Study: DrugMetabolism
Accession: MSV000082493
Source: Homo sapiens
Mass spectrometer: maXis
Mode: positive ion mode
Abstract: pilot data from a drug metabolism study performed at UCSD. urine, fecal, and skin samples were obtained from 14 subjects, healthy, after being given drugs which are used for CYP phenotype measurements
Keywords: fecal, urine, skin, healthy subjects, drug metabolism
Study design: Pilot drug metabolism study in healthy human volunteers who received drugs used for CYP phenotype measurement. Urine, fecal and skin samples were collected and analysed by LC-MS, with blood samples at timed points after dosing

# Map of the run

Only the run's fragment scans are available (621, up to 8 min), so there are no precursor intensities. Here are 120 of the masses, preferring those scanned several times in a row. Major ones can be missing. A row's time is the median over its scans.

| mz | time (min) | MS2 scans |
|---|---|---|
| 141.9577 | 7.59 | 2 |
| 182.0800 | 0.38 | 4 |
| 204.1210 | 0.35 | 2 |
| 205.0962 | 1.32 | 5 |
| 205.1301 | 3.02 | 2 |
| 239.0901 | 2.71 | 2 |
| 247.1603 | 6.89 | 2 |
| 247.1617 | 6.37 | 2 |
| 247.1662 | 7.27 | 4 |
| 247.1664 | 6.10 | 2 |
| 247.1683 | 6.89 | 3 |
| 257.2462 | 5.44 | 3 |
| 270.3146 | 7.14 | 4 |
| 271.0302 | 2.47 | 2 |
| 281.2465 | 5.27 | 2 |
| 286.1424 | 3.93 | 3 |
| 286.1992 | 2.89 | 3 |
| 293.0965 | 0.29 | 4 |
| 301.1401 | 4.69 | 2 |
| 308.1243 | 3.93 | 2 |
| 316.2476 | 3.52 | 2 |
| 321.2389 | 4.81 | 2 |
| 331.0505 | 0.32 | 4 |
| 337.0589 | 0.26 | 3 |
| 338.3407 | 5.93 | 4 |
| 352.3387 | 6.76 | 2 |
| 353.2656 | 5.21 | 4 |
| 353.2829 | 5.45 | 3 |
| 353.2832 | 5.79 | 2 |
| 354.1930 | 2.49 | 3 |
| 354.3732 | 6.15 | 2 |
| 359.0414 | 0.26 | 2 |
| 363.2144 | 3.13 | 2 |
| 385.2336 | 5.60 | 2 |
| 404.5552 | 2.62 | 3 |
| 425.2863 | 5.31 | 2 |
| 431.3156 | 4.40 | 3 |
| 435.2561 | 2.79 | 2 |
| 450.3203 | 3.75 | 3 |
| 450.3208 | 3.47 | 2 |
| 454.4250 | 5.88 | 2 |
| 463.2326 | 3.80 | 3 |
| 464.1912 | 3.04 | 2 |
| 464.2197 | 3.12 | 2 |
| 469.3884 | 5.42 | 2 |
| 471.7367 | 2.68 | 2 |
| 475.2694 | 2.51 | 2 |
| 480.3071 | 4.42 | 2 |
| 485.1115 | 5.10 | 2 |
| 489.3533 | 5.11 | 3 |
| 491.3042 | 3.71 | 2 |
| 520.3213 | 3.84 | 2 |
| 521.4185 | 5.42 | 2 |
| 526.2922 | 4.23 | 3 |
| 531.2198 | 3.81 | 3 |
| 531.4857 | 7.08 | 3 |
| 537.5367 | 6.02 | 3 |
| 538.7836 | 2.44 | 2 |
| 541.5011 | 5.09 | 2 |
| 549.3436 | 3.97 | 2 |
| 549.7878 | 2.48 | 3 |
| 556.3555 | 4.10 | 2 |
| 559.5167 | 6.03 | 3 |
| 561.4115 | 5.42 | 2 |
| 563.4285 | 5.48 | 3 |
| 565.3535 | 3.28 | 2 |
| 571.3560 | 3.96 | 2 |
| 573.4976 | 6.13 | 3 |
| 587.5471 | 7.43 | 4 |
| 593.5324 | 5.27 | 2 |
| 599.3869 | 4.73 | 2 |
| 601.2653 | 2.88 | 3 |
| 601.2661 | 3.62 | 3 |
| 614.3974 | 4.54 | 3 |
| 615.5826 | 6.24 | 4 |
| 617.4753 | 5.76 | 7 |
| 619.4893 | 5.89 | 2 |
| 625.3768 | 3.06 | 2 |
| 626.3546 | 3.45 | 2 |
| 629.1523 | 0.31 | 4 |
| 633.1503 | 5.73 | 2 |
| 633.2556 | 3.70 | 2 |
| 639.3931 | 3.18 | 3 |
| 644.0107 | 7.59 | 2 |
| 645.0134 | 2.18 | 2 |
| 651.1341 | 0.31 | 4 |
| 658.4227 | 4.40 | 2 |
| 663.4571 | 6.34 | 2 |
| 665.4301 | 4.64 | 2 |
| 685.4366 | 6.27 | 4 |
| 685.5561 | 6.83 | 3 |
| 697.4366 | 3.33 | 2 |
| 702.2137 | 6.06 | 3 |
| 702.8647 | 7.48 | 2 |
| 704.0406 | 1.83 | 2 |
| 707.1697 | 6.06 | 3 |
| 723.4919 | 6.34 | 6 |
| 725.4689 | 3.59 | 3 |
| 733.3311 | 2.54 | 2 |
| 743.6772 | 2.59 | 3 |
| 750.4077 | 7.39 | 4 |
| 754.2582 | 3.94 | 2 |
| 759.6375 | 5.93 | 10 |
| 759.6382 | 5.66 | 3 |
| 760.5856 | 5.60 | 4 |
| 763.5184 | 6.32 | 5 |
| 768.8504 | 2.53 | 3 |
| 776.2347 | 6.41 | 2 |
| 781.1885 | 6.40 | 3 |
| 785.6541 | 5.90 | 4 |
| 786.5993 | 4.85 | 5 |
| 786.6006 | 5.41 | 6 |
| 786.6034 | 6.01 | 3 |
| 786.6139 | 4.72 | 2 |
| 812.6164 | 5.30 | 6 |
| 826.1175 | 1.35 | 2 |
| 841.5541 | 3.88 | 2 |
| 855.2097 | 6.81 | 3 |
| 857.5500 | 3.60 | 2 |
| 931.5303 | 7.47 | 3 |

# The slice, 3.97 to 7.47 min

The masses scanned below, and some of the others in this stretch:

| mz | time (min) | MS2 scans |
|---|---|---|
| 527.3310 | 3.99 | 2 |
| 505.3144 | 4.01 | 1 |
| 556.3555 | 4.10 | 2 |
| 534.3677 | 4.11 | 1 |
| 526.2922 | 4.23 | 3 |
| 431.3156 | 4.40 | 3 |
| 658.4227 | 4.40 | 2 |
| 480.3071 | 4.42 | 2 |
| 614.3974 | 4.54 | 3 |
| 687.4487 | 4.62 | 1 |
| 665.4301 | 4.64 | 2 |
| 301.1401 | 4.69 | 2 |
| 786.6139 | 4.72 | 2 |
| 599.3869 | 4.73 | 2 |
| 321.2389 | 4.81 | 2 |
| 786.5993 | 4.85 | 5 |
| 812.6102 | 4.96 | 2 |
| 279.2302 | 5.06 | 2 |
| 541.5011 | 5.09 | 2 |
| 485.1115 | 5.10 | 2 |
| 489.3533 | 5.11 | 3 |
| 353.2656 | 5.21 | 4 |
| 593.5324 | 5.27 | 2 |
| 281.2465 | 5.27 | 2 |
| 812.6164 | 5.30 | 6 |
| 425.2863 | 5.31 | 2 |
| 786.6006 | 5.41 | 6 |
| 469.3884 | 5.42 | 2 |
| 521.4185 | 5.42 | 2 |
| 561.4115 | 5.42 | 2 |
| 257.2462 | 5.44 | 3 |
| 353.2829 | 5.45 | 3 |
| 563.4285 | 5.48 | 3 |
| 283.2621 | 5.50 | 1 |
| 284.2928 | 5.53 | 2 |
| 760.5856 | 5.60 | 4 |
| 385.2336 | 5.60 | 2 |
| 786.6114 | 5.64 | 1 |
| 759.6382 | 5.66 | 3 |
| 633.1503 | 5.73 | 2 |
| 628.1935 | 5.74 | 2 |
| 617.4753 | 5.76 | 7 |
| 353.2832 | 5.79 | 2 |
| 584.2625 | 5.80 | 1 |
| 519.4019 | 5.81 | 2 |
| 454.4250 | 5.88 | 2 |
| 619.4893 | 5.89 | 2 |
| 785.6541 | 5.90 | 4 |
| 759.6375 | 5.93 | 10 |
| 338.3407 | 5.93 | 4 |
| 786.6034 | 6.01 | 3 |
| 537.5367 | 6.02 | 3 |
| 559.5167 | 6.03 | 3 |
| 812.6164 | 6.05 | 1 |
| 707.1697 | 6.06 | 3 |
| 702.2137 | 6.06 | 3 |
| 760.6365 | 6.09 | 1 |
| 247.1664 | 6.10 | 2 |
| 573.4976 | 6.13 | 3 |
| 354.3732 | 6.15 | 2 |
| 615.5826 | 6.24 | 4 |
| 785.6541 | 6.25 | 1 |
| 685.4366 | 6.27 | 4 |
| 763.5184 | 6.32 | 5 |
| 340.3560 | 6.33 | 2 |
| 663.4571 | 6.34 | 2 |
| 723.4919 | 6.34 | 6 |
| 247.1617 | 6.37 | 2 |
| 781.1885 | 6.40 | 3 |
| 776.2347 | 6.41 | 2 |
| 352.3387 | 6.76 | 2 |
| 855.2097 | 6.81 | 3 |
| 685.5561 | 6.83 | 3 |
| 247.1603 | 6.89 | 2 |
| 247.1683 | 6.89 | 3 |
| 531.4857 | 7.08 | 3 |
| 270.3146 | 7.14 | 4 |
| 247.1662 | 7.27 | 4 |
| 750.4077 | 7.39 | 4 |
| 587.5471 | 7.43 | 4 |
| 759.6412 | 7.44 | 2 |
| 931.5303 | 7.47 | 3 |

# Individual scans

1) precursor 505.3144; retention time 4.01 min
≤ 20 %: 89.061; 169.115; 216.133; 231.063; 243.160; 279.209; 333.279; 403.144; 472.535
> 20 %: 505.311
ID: Small ions: 89.061 C4H9O2+.

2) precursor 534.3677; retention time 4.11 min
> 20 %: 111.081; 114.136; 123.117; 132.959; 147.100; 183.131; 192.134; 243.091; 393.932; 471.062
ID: Small ions: 123.117 C9H15+, 111.081 C7H11O+.

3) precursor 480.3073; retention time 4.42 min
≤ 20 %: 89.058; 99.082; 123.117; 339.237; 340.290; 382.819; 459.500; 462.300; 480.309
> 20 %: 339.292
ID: LPE 18:1, C23H46NO7P, [M+H]+; lysophosphatidylethanolamine by its class-specific fragments. Double-bond position and branching are not determined.
Assigned peaks: 480.309 C23H47NO7P+ precursor; 462.300 C23H45NO6P+ loss of H2O; 123.117 C9H15+; 99.082 C6H11O+; 89.058 C4H9O2+

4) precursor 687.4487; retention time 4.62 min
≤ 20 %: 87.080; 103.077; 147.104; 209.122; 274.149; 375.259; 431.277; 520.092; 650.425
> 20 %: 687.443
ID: No confident match or formula.

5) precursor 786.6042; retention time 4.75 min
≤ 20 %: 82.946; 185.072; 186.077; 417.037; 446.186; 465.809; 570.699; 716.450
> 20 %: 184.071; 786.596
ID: Fragments are those of a phosphatidylcholine. Mass fits PC 36:2, C44H84NO8P, as [M+H]+.
Assigned peaks: 184.071 C5H15NO4P+

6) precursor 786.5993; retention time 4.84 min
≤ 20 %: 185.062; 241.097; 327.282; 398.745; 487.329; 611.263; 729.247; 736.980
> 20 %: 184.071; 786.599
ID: Lipid: PC 36:2 (C44H84NO8P, [M+H]+). Sum composition; the individual chains are not resolved.
Assigned peaks: 786.599 C44H85NO8P+ precursor; 184.071 C5H15NO4P+

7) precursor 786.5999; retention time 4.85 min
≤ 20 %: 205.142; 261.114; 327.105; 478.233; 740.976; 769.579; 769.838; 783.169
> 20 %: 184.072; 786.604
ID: Fragments are those of a phosphatidylcholine. Mass fits PC 36:2, C44H84NO8P, as [M+H]+.
Assigned peaks: 786.604 C44H85NO8P+ precursor; 184.072 C5H15NO4P+

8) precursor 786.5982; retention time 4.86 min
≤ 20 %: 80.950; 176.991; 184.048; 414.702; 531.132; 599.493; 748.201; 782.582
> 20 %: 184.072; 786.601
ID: The ion is C44H85NO8P+. Likely class: Glycerophospholipids.
Assigned peaks: 786.601 C44H85NO8P+ precursor; 184.072 C5H15NO4P+

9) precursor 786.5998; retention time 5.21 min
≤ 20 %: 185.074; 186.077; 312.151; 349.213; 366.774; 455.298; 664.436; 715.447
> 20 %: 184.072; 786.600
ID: [M+H]+ of PC 36:2, C44H84NO8P (rule-based lipid annotation). Only the total of carbons and double bonds is known.
Assigned peaks: 786.600 C44H85NO8P+ precursor; 184.072 C5H15NO4P+

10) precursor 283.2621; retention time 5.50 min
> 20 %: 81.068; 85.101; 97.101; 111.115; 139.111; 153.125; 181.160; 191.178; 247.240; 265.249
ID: The ion is C18H35O2+.
Assigned peaks: 265.249 C18H33O+ loss of H2O; 247.240 C18H31+ loss of 2 H2O; 139.111 C9H15O+; 111.115 C8H15+; 97.101 C7H13+; 85.101 C6H13+; 81.068 C6H9+

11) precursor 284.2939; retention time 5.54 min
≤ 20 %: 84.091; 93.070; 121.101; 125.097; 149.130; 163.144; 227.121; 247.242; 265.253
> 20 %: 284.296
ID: Ion formula probably C18H38NO+.

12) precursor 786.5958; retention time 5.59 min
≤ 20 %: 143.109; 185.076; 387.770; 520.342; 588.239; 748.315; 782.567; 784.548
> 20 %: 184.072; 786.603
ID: Lipid: PC 36:2 (C44H84NO8P, [M+H]+).
Assigned peaks: 786.603 C44H85NO8P+ precursor; 184.072 C5H15NO4P+

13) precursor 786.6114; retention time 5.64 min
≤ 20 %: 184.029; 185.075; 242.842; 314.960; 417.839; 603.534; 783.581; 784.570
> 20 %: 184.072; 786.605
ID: C43H85N3O7P+; most likely C43H81N2O7P as [M+NH4]+. No structure assigned. This scan alone may not settle the call.

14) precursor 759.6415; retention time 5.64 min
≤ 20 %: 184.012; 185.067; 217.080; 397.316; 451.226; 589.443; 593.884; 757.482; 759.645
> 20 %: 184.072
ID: Tentatively the lipid SM 38:1;O2 (C43H87N2O6P, [M+H]+).
Assigned peaks: 185.067 C4H14N2O4P+; 184.072 C5H15NO4P+

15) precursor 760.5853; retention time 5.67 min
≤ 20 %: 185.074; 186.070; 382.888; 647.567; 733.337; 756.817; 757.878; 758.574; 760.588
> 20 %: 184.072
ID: Fragments are those of a phosphatidylcholine. Mass fits PC 34:1, C42H82NO8P, as [M+H]+.
Assigned peaks: 760.588 C42H83NO8P+ precursor; 184.072 C5H15NO4P+

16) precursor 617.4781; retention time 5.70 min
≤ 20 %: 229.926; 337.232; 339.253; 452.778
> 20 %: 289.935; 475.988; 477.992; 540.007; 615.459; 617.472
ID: Ion formula probably C36H66NaO6+. This scan alone may not settle the call.

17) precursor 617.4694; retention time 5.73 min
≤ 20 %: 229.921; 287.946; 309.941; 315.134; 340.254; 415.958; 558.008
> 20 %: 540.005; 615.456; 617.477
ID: Ion formula probably C36H66NaO6+. This scan alone may not settle the call.

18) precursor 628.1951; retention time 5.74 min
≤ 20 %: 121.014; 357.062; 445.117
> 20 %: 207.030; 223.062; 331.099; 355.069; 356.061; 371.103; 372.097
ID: Likely siloxane background ion. This scan alone may not settle the call.

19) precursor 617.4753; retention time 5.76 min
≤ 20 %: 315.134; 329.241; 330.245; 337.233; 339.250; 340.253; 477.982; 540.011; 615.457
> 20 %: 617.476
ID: Ion formula probably C36H66NaO6+. This scan alone may not settle the call.

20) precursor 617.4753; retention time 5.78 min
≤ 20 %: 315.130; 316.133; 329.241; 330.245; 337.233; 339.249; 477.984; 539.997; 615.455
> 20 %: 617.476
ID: Ion formula probably C36H66NaO6+. This scan alone may not settle the call.

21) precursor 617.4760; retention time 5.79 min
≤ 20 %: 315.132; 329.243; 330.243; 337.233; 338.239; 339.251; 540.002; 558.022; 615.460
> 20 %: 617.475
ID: Ion formula probably C36H66NaO6+. This scan alone may not settle the call.

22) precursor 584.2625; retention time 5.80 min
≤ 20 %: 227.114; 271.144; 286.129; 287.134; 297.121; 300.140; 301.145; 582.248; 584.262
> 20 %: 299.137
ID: Candidate ion formulas, none certain: C35H38NO7+ 0.11.

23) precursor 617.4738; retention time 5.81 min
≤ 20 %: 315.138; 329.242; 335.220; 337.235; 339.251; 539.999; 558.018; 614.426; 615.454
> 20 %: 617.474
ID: Ion formula probably C36H66NaO6+. This scan alone may not settle the call.

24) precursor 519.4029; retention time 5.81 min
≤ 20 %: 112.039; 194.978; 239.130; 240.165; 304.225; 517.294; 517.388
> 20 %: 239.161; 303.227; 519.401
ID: Ion formula probably C32H55O5+. This scan alone may not settle the call.
Assigned peaks: 519.401 C32H55O5+ precursor; 239.161 C14H23O3+

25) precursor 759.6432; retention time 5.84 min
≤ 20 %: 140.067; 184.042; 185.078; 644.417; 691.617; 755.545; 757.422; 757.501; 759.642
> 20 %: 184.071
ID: C43H88N2O6P+; most likely C43H87N2O6P as [M+H]+. No structure assigned. Likely class: Sphingolipids. This scan alone may not settle the call.
Assigned peaks: 759.642 C43H88N2O6P+ precursor; 184.071 C5H15NO4P+

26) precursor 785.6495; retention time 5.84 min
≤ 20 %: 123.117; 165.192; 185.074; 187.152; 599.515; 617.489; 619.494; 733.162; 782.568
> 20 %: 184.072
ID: sphingomyelin; SM 40:2;O2; C45H89N2O6P; [M+H]+.
Assigned peaks: 184.072 C5H15NO4P+

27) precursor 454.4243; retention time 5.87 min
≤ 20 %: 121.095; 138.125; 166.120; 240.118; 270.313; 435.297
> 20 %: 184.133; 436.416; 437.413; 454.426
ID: The ion is C28H56NO3+. This scan alone may not settle the call.
Assigned peaks: 454.426 C28H56NO3+ precursor; 436.416 C28H54NO2+ loss of H2O; 270.313 C18H40N+; 184.133 C10H18NO2+

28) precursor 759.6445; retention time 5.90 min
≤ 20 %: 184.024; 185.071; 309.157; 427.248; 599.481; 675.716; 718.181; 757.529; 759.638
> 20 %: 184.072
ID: C43H88N2O6P+; most likely C43H87N2O6P as [M+H]+. No structure assigned. Likely class: Sphingolipids. This scan alone may not settle the call.
Assigned peaks: 759.638 C43H88N2O6P+ precursor; 184.072 C5H15NO4P+

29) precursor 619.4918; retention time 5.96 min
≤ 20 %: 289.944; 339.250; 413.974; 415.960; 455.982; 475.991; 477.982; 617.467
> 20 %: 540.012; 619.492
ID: Ion formula probably C38H67O6+. This scan alone may not settle the call.

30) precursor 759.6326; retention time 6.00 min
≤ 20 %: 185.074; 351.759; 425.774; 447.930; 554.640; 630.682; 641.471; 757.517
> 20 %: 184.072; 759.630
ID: [M+H]+ of SM 38:1;O2, C43H87N2O6P (rule-based lipid annotation). Sum composition; the individual chains are not resolved.
Assigned peaks: 759.630 C43H88N2O6P+ precursor; 184.072 C5H15NO4P+

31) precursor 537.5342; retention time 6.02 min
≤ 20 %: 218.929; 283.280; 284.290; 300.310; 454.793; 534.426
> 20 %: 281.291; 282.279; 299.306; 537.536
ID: [M+H]+ of C34H68N2O2; a weak lead is N-[2-(hexadecanoylamino)ethyl]hexadecanamide, CCCCCCCCCCCCCCCC(=O)NCCNC(=O)CCCCCCCCCCCCCCC or something close to it. Likely class: Fatty Acyls. This scan alone may not settle the call.
Assigned peaks: 537.536 C34H69N2O2+ precursor; 299.306 C18H39N2O+; 282.279 C18H36NO+; 281.291 C18H37N2+

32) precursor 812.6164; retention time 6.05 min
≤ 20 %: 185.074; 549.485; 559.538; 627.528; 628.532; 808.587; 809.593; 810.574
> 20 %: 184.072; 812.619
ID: C46H87NO8P+; most likely C46H86NO8P as [M+H]+. No structure assigned. Likely class: Glycerophospholipids.
Assigned peaks: 812.619 C46H87NO8P+ precursor; 627.528 C41H71O4+; 549.485 C35H65O4+; 184.072 C5H15NO4P+

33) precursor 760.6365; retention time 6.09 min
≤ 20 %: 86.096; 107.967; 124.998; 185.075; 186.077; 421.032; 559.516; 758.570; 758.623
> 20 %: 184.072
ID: Probably SM 38:1;O2, C43H87N2O6P, as [M+H]+. The selected precursor is its M+1 isotope peak.

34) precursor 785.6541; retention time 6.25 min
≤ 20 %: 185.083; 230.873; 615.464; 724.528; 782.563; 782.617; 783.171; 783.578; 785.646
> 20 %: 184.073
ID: [M+H]+ of SM 40:2;O2, C45H89N2O6P (rule-based lipid annotation). Only the total of carbons and double bonds is known.

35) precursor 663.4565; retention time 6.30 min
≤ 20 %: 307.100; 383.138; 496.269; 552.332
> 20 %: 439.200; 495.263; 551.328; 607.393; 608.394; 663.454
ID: Level 3: C42H63O4P | [M+H]+ | Tris(2,4-di-tert-butylphenyl)phosphate or isomer | CC(C)(C)c1ccc(OP(=O)(Oc2ccc(C(C)(C)C)cc2C(C)(C)C)Oc2ccc(C(C)(C)C)cc2C(C)(C)C)c(C(C)(C)C)c1. Compound class: Organic acids and derivatives > Organic phosphoric acids and derivatives.
Assigned peaks: 663.454 C42H64O4P+ precursor; 607.393 C38H56O4P+ loss of C4H8; 551.328 C34H48O4P+; 495.263 C30H40O4P+; 439.200 C26H32O4P+; 383.138 C22H24O4P+

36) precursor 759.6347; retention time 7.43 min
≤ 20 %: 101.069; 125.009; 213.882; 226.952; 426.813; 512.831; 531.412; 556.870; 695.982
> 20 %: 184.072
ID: Fragments are those of a sphingomyelin. Mass fits SM 38:1;O2, C43H87N2O6P, as [M+H]+. Sum composition; the individual chains are not resolved.
Assigned peaks: 531.412 C30H60O5P+; 184.072 C5H15NO4P+; 101.069 C4H9N2O+

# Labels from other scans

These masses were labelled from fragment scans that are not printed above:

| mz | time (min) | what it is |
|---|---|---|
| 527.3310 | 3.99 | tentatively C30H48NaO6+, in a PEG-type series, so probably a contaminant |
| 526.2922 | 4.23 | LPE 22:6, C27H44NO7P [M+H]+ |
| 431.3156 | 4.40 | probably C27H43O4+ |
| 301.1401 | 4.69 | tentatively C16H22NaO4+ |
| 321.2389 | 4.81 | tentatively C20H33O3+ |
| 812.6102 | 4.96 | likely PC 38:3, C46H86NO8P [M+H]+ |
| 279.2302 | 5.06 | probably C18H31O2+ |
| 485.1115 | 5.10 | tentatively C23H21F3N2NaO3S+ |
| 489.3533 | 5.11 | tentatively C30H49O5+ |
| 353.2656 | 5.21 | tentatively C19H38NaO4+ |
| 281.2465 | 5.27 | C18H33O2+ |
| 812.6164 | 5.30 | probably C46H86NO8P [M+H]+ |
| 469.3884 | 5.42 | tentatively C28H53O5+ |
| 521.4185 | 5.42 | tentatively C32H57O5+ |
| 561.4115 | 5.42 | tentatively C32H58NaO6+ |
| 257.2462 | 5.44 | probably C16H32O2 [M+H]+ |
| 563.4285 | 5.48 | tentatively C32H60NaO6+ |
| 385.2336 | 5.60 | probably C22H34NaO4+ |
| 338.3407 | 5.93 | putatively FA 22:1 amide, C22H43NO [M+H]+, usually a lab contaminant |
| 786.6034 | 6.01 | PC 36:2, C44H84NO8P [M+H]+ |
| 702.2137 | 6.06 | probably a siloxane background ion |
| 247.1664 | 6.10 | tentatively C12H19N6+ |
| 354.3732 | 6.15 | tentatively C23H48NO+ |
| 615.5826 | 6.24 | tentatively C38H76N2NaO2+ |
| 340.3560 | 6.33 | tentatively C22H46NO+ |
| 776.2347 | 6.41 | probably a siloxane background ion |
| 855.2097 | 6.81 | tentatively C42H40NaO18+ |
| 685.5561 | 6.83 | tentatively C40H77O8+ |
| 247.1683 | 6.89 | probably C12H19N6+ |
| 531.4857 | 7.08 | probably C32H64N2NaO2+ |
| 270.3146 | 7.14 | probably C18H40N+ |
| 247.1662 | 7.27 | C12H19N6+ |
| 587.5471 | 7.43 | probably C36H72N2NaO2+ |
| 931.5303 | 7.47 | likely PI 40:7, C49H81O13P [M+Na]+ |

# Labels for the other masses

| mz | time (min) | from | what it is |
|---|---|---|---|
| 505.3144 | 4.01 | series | probably an ethoxylated polymer, one of a series 44.026 Da apart in neutral mass |
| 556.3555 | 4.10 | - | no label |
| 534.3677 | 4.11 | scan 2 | no label |
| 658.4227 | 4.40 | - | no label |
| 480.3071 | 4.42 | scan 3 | LPE 18:1, C23H46NO7P [M+H]+ |
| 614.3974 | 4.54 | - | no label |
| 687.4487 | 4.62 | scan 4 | no label |
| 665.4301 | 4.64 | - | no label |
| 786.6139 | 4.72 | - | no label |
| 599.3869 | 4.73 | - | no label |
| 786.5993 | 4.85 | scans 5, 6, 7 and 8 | PC 36:2, C44H84NO8P [M+H]+ |
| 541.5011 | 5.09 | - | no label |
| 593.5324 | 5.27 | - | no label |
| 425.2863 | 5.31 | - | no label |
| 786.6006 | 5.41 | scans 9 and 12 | PC 36:2, C44H84NO8P [M+H]+ |
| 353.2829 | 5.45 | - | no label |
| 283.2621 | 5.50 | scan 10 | C18H35O2+ |
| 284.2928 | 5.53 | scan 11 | tentatively C18H38NO+ |
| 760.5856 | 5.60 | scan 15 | PC 34:1, C42H82NO8P [M+H]+ |
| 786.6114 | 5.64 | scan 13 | probably C43H81N2O7P [M+NH4]+ |
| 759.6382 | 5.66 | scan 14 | tentatively SM 38:1;O2, C43H87N2O6P [M+H]+ |
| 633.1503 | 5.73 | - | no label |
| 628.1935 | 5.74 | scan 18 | probably a siloxane background ion |
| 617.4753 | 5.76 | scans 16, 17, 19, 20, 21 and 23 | tentatively C36H66NaO6+ |
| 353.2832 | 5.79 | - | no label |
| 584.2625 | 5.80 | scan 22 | no label |
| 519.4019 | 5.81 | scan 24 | tentatively C32H55O5+ |
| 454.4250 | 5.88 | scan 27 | probably C28H56NO3+ |
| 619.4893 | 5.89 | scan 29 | tentatively C38H67O6+ |
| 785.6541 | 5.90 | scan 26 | SM 40:2;O2, C45H89N2O6P [M+H]+ |
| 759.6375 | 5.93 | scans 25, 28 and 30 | SM 38:1;O2, C43H87N2O6P [M+H]+ |
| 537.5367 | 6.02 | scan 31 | tentatively N-[2-(hexadecanoylamino)ethyl]hexadecanamide or an isomer, C34H68N2O2 [M+H]+, usually a lab contaminant |
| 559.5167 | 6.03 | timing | probably [M+Na]+ of the molecule that gives 537.5367 (tentatively N-[2-(hexadecanoylamino)ethyl]hexadecanamide or an isomer), usually a lab contaminant |
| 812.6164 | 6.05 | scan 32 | probably C46H86NO8P [M+H]+ |
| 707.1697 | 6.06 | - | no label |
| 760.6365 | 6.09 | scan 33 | perhaps an isotope peak of C43H88N2O6P+ |
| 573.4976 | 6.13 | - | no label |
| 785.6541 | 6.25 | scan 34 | SM 40:2;O2, C45H89N2O6P [M+H]+ |
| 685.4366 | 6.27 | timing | probably [M+Na]+ of the molecule that gives 663.4571 (tentatively Tris(2,4-di-tert-butylphenyl)phosphate or an isomer), usually a lab contaminant |
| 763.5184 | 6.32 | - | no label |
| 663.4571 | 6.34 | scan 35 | tentatively Tris(2,4-di-tert-butylphenyl)phosphate or an isomer, C42H63O4P [M+H]+, usually a lab contaminant |
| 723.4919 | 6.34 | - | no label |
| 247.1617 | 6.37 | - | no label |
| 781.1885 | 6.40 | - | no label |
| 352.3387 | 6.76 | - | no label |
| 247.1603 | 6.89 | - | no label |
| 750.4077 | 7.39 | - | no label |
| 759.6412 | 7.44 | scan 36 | SM 38:1;O2, C43H87N2O6P [M+H]+ |

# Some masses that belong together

- At 6.02 min, 2 masses probably come from one molecule, tentatively N-[2-(hexadecanoylamino)ethyl]hexadecanamide or an isomer (C34H68N2O2), usually a lab contaminant: 537.5367 [M+H]+ and 559.5167 [M+Na]+.
- At 6.34 min, 2 masses probably come from one molecule, tentatively Tris(2,4-di-tert-butylphenyl)phosphate or an isomer (C42H63O4P), usually a lab contaminant: 663.4571 [M+H]+ and 685.4366 [M+Na]+.